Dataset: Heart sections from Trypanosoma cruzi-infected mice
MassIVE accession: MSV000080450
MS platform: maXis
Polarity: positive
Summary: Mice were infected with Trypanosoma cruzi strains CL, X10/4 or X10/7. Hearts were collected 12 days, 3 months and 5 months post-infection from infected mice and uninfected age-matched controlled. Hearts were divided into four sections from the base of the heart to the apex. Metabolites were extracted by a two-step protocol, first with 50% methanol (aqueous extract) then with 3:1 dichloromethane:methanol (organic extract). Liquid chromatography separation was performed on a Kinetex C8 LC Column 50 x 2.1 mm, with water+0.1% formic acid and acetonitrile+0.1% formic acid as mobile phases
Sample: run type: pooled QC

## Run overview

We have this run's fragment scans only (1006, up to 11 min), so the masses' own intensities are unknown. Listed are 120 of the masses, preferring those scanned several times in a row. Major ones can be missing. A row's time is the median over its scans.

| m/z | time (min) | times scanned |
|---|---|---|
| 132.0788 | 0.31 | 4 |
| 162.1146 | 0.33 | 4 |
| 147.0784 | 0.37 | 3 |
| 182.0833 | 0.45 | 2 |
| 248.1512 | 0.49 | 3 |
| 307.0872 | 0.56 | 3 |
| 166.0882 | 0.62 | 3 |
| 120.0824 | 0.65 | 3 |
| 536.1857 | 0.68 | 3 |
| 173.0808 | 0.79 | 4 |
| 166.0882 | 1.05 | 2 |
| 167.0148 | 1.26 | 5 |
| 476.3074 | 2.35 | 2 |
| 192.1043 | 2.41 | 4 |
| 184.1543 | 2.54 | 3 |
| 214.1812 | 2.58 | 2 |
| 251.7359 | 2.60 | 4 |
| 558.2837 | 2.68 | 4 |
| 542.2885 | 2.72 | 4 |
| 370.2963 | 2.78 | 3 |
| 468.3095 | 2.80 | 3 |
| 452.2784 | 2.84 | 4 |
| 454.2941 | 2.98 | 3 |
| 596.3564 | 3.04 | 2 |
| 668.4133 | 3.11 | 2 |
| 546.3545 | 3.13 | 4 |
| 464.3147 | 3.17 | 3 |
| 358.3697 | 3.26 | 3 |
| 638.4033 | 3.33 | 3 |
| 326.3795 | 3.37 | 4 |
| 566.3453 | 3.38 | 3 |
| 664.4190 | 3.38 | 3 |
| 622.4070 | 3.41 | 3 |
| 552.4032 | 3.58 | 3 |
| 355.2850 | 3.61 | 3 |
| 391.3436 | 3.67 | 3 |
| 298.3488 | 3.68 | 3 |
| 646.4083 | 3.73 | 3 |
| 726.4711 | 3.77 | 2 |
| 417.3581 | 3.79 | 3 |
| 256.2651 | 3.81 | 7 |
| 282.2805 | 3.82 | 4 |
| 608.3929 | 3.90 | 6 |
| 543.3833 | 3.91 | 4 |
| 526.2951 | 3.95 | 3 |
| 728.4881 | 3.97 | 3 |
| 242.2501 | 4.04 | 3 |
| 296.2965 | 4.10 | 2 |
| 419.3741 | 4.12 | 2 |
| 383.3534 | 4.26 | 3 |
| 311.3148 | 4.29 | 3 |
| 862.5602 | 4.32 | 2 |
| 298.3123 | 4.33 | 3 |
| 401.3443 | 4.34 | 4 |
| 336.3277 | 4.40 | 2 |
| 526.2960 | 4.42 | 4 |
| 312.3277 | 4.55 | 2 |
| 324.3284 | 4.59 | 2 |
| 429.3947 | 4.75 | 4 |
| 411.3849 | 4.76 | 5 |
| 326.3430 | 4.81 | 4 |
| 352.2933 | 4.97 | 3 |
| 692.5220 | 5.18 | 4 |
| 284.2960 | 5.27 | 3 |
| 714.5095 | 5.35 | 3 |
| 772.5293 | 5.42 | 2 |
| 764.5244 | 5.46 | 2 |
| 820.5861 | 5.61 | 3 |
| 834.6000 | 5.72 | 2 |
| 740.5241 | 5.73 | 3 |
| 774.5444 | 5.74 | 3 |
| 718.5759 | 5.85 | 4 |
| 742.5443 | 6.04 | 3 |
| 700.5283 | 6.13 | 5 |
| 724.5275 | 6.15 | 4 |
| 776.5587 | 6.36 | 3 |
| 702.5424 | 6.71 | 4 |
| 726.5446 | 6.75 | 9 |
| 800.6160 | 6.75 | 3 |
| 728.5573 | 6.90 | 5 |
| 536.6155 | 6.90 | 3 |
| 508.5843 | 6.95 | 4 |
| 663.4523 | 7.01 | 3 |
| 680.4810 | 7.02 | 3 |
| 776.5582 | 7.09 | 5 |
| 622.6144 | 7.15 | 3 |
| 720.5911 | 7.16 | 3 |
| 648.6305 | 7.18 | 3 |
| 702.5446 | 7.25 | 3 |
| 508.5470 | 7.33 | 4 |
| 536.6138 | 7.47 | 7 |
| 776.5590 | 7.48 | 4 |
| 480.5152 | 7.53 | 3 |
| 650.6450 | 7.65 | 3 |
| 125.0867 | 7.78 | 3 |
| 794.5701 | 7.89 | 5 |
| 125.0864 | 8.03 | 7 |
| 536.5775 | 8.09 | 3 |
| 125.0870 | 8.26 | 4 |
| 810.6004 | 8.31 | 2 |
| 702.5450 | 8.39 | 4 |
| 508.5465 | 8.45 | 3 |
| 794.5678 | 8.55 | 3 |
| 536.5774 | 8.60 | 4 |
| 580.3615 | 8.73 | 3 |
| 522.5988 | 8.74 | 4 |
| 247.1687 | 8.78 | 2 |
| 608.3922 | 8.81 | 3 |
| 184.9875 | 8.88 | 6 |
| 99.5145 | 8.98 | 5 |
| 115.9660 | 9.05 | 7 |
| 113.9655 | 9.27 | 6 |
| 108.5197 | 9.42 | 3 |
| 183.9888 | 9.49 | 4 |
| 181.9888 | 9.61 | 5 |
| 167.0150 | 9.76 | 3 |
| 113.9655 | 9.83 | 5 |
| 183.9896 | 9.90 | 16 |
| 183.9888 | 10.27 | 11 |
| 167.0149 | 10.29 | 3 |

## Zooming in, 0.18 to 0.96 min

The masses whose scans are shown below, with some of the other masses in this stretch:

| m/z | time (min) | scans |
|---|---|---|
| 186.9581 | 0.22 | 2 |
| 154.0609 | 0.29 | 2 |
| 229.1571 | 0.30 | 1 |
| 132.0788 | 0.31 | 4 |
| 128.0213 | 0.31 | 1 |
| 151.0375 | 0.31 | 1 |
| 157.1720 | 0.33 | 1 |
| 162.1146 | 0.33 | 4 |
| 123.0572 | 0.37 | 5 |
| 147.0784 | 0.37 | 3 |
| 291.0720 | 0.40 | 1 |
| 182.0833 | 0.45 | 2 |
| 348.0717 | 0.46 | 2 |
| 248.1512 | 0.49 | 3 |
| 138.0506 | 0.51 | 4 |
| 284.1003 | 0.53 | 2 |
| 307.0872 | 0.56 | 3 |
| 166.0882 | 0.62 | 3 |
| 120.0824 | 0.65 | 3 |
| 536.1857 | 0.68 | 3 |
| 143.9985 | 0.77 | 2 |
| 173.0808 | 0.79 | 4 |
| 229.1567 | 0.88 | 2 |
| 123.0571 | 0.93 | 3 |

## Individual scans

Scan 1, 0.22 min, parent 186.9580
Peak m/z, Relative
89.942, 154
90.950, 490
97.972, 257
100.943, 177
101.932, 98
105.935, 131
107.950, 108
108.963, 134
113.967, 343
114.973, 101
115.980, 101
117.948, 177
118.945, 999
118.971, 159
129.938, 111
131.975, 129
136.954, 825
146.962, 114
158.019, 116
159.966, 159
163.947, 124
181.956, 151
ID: Reads as inorganic or metal-containing ion. Estimated probability 0.80.

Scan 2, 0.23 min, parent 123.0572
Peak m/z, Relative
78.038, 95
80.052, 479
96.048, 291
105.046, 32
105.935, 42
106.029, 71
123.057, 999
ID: Losses from the precursor: HCN to 96.048, HNCO to 80.052. No formula scored well. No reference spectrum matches.

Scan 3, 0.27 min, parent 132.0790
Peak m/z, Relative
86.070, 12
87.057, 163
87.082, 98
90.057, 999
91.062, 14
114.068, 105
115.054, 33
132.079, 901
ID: Losses from the precursor: H2O to 114.068, CH3NO to 87.057. Fragments with one fitting formula: 90.057 C3H8NO2+, 87.057 C3H7N2O+. No formula scored well. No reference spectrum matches.

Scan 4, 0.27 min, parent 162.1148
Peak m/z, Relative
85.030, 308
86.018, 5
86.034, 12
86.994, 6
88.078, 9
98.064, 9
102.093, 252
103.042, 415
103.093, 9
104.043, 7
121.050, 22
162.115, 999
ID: Losses from the precursor: C3H9N to 103.042, C2H4O2 to 102.093. No formula scored well. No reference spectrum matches.

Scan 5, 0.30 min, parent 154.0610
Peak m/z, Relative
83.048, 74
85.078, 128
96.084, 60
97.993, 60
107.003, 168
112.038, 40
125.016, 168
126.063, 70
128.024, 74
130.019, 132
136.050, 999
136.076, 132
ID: Likely formula C6H7N3O2 ([M+H]+, ion C6H8N3O2+). Estimated probability 0.79.
Annotated peaks: 136.050 = C6H6N3O+ (loss of H2O)

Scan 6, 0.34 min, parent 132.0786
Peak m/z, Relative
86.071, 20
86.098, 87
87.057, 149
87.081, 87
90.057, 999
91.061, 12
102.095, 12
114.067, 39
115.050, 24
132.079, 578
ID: Losses from the precursor: CH3NO to 87.057. Fragments with one fitting formula: 90.057 C3H8NO2+, 87.057 C3H7N2O+. No formula scored well. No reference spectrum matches.

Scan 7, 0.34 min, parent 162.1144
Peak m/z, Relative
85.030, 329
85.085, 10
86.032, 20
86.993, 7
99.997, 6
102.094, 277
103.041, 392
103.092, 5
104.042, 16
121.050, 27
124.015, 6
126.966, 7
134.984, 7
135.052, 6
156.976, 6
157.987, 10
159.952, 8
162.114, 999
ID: Best ion formula, uncertain: C7H16NO3+. This scan alone may not settle the call. Estimated probability 0.84.
Annotated peaks: 85.030 = C4H5O2+; 103.041 = C4H7O3+ (loss of C3H9N); 162.114 = precursor

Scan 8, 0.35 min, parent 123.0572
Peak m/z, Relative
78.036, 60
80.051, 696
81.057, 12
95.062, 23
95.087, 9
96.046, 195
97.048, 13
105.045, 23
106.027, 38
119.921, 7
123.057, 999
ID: Losses from the precursor: HCN to 96.046, HNCO to 80.051. Fragments with one fitting formula: 96.046 C5H6NO+, 80.051 C5H6N+. No formula scored well. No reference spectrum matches.

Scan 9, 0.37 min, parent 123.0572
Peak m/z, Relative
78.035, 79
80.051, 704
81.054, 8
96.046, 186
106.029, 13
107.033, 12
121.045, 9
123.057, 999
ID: Losses from the precursor: HCN to 96.046, HNCO to 80.051, CH3NO to 78.035. Fragments with one fitting formula: 96.046 C5H6NO+, 80.051 C5H6N+. No formula scored well. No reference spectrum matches.

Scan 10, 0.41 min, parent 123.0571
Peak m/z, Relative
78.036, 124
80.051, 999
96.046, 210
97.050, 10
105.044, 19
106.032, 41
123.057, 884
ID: Losses from the precursor: HCN to 96.046, HNCO to 80.051, CH3NO to 78.036. Fragments with one fitting formula: 80.051 C5H6N+. No formula scored well. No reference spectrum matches.

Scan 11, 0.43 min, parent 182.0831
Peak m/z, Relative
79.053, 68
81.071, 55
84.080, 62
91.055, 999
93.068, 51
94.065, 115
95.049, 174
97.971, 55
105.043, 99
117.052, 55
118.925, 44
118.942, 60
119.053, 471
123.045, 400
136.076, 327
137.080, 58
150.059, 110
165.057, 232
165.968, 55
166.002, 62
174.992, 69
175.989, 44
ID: Likely Tyrosine, NC(Cc1ccc(O)cc1)C(=O)O (C9H11NO3, [M+H]+). Estimated probability 0.85.
Candidates for C9H11NO3 [M+H]+, with the chance of each: Tyrosine, NC(Cc1ccc(O)cc1)C(=O)O: 85%; something else: 15%
Annotated peaks: 79.053 = C6H7+; 81.071 = C6H9+; 84.080 = C5H10N+ (loss of C4H2O3); 91.055 = C7H7+ benzyl/tropylium; 94.065 = C6H8N+ (loss of C3H4O3); 95.049 = C6H7O+ from *c1ccc(O)cc1; 123.045 = C7H7O2+ (loss of C2H5NO); 136.076 = C8H10NO+ tyrosine immonium

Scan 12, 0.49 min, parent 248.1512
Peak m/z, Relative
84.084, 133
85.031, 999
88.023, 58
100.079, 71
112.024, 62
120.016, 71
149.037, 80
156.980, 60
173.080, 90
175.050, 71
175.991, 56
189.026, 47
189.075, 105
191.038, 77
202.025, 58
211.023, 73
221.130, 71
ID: Best ion formula, uncertain: C11H22NO5+. Much of the strong signal is not assigned to this ion.

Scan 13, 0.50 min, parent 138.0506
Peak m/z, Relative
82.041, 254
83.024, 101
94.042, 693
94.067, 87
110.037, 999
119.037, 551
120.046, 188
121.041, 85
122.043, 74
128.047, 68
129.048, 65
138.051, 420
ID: No formula scored well. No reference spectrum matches.

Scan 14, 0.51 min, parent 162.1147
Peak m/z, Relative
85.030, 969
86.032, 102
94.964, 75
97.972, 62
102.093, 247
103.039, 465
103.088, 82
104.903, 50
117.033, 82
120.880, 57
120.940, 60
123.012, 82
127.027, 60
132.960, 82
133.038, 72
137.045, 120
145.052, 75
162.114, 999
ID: Losses from the precursor: C2H4O2 to 102.093. Fragments with one fitting formula: 103.088 C4H11N2O+, 102.093 C5H12NO+. No formula scored well. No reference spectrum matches.

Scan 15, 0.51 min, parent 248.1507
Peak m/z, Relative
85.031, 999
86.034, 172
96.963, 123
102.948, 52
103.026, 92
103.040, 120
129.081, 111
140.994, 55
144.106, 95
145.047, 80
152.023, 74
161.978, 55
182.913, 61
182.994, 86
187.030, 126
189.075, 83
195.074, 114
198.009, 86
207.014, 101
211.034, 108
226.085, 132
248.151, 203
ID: Best ion formula, uncertain: C11H22NO5+. Much of the strong signal is not assigned to this ion.

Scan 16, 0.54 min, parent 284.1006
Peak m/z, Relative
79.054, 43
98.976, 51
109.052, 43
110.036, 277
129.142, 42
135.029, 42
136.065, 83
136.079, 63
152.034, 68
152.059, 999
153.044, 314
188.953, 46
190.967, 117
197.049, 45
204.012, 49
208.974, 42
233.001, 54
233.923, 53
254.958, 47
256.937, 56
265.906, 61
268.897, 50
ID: Likely formula C10H13N5O5 ([M+H]+, ion C10H14N5O5+). Estimated probability 0.95.
Candidates for C10H13N5O5 [M+H]+, with the chance of each: Guanosine, Nc1nc2c(ncn2C2OC(CO)C(O)C2O)c(=O)[nH]1: 36%; Nc1nc2c(ncn2COC(CO)COC=O)c(=O)[nH]1: 8%; Nc1nc(=O)n2ccn(C3OC(CO)C(O)C3O)c2n1: 5%; something else: 51%
Annotated peaks: 79.054 = C6H7+; 109.052 = C4H5N4+; 110.036 = C4H4N3O+; 152.034 = C7H6NO3+

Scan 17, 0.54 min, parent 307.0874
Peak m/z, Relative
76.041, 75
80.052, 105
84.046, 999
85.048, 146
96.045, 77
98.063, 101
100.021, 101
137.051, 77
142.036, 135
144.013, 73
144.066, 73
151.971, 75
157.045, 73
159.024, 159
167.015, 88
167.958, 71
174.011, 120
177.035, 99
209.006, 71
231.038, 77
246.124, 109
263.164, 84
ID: Fragments with one fitting formula: 84.046 C4H6NO+, 76.041 C2H6NO2+. No formula scored well. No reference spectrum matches.

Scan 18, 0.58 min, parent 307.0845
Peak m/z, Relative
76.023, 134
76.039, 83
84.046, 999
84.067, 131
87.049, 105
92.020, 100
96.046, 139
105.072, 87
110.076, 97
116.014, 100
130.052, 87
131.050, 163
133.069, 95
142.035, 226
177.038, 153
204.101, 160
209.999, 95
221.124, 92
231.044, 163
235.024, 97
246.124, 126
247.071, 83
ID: Fragments with one fitting formula: 84.046 C4H6NO+, 76.039 C2H6NO2+. No formula scored well. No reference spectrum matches.

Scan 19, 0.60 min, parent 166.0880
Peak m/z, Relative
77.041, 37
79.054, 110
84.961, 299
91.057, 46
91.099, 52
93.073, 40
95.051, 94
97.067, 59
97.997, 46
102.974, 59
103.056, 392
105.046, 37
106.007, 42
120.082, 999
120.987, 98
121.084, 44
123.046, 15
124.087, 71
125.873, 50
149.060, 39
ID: Likely Phenylalanine, NC(Cc1ccccc1)C(=O)O (C9H11NO2, [M+H]+). This scan alone may not settle the call. Estimated probability 0.84.
Candidates for C9H11NO2 [M+H]+, with the chance of each: Phenylalanine, NC(Cc1ccccc1)C(=O)O: 84%; something else: 16%
Annotated peaks: 79.054 = C6H7+ from *c1ccccc1; 103.056 = C8H7+ (loss of CH5NO2); 120.082 = C8H10N+ phenylalanine immonium

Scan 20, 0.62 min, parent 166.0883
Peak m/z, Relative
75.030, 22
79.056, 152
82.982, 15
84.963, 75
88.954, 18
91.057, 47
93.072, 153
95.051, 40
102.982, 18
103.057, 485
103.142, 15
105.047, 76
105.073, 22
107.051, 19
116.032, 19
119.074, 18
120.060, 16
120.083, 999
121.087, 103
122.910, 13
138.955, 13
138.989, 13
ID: Likely Phenylalanine, NC(Cc1ccccc1)C(=O)O (C9H11NO2, [M+H]+). This scan alone may not settle the call. Estimated probability 0.75.
Candidates for C9H11NO2 [M+H]+, with the chance of each: Phenylalanine, NC(Cc1ccccc1)C(=O)O: 75%; something else: 25%
Annotated peaks: 79.056 = C6H7+ from *c1ccccc1; 120.083 = C8H10N+ phenylalanine immonium

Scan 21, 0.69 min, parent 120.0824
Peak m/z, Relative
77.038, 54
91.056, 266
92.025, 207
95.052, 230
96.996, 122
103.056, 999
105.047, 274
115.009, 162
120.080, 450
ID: Composition C8H10N+; not identified further. Possibly formed in the source. Estimated probability 1.00.
Annotated peaks: 77.038 = C6H5+ (loss of C2H5N); 91.056 = C7H7+ (loss of CH3N); 103.056 = C8H7+ (loss of NH3); 120.080 = precursor

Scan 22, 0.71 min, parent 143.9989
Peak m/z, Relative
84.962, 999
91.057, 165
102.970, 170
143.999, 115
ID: Reads as inorganic or metal-containing ion. Estimated probability 0.80.

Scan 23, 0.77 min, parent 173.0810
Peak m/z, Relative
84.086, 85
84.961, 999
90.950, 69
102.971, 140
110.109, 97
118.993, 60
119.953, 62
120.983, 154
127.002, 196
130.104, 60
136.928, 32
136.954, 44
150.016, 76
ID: Reads as inorganic or metal-containing ion. Estimated probability 0.80.

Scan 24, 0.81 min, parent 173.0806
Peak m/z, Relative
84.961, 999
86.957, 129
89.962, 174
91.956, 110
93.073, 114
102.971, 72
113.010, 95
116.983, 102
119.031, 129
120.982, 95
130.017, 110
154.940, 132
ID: Best ion formula, uncertain: C8H13O4+. This scan alone may not settle the call. Much of the strong signal is not assigned to this ion.

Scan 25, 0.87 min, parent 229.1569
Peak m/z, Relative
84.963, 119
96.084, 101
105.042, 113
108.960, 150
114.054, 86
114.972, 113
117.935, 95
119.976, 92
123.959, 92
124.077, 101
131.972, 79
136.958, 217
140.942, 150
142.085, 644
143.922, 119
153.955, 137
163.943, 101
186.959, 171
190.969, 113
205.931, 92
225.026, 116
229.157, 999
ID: Composition C11H21N2O3+; not identified further. This scan alone may not settle the call.

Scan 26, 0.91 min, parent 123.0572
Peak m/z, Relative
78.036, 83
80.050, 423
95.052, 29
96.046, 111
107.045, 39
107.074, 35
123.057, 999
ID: Losses from the precursor: HCN to 96.046, HNCO to 80.050, CH3NO to 78.036. Fragments with one fitting formula: 80.050 C5H6N+. No formula scored well. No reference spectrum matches.

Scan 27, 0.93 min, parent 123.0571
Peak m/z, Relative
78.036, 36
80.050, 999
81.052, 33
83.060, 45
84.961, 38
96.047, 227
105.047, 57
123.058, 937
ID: Losses from the precursor: HCN to 96.047, HNCO to 80.050. Fragments with one fitting formula: 80.050 C5H6N+. No formula scored well. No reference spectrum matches.

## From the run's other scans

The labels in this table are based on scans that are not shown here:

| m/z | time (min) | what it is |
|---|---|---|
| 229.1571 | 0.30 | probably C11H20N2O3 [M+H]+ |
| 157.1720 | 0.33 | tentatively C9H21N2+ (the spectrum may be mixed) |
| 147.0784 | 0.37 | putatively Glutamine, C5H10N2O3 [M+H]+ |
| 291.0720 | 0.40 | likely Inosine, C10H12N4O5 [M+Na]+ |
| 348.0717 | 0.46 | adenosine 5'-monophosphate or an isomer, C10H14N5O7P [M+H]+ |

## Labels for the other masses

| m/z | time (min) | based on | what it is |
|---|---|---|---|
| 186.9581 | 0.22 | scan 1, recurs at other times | probably an inorganic or metal-containing ion (perhaps background, or a peak's tail) |
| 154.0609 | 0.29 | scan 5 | probably C6H7N3O2 [M+H]+ |
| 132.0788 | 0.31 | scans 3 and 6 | unknown |
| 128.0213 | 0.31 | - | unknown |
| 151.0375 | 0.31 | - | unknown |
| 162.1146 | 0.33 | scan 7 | tentatively C7H16NO3+ |
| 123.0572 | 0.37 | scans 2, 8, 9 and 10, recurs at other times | unknown (perhaps background, or a peak's tail) |
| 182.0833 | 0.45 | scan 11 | likely Tyrosine, C9H11NO3 [M+H]+ |
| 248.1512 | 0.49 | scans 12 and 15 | tentatively C11H22NO5+ (the spectrum may be mixed) |
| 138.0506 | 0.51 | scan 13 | unknown |
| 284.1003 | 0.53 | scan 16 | probably C10H13N5O5 [M+H]+ |
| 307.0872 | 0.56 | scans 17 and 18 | unknown |
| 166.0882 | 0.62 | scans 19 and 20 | likely Phenylalanine, C9H11NO2 [M+H]+ |
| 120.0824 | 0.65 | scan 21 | C8H10N+ |
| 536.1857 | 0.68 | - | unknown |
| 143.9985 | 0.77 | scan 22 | probably an inorganic or metal-containing ion |
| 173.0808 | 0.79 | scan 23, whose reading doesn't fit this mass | unknown |
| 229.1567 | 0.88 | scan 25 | probably C11H21N2O3+ |
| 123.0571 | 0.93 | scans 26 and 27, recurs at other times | unknown (perhaps background, or a peak's tail) |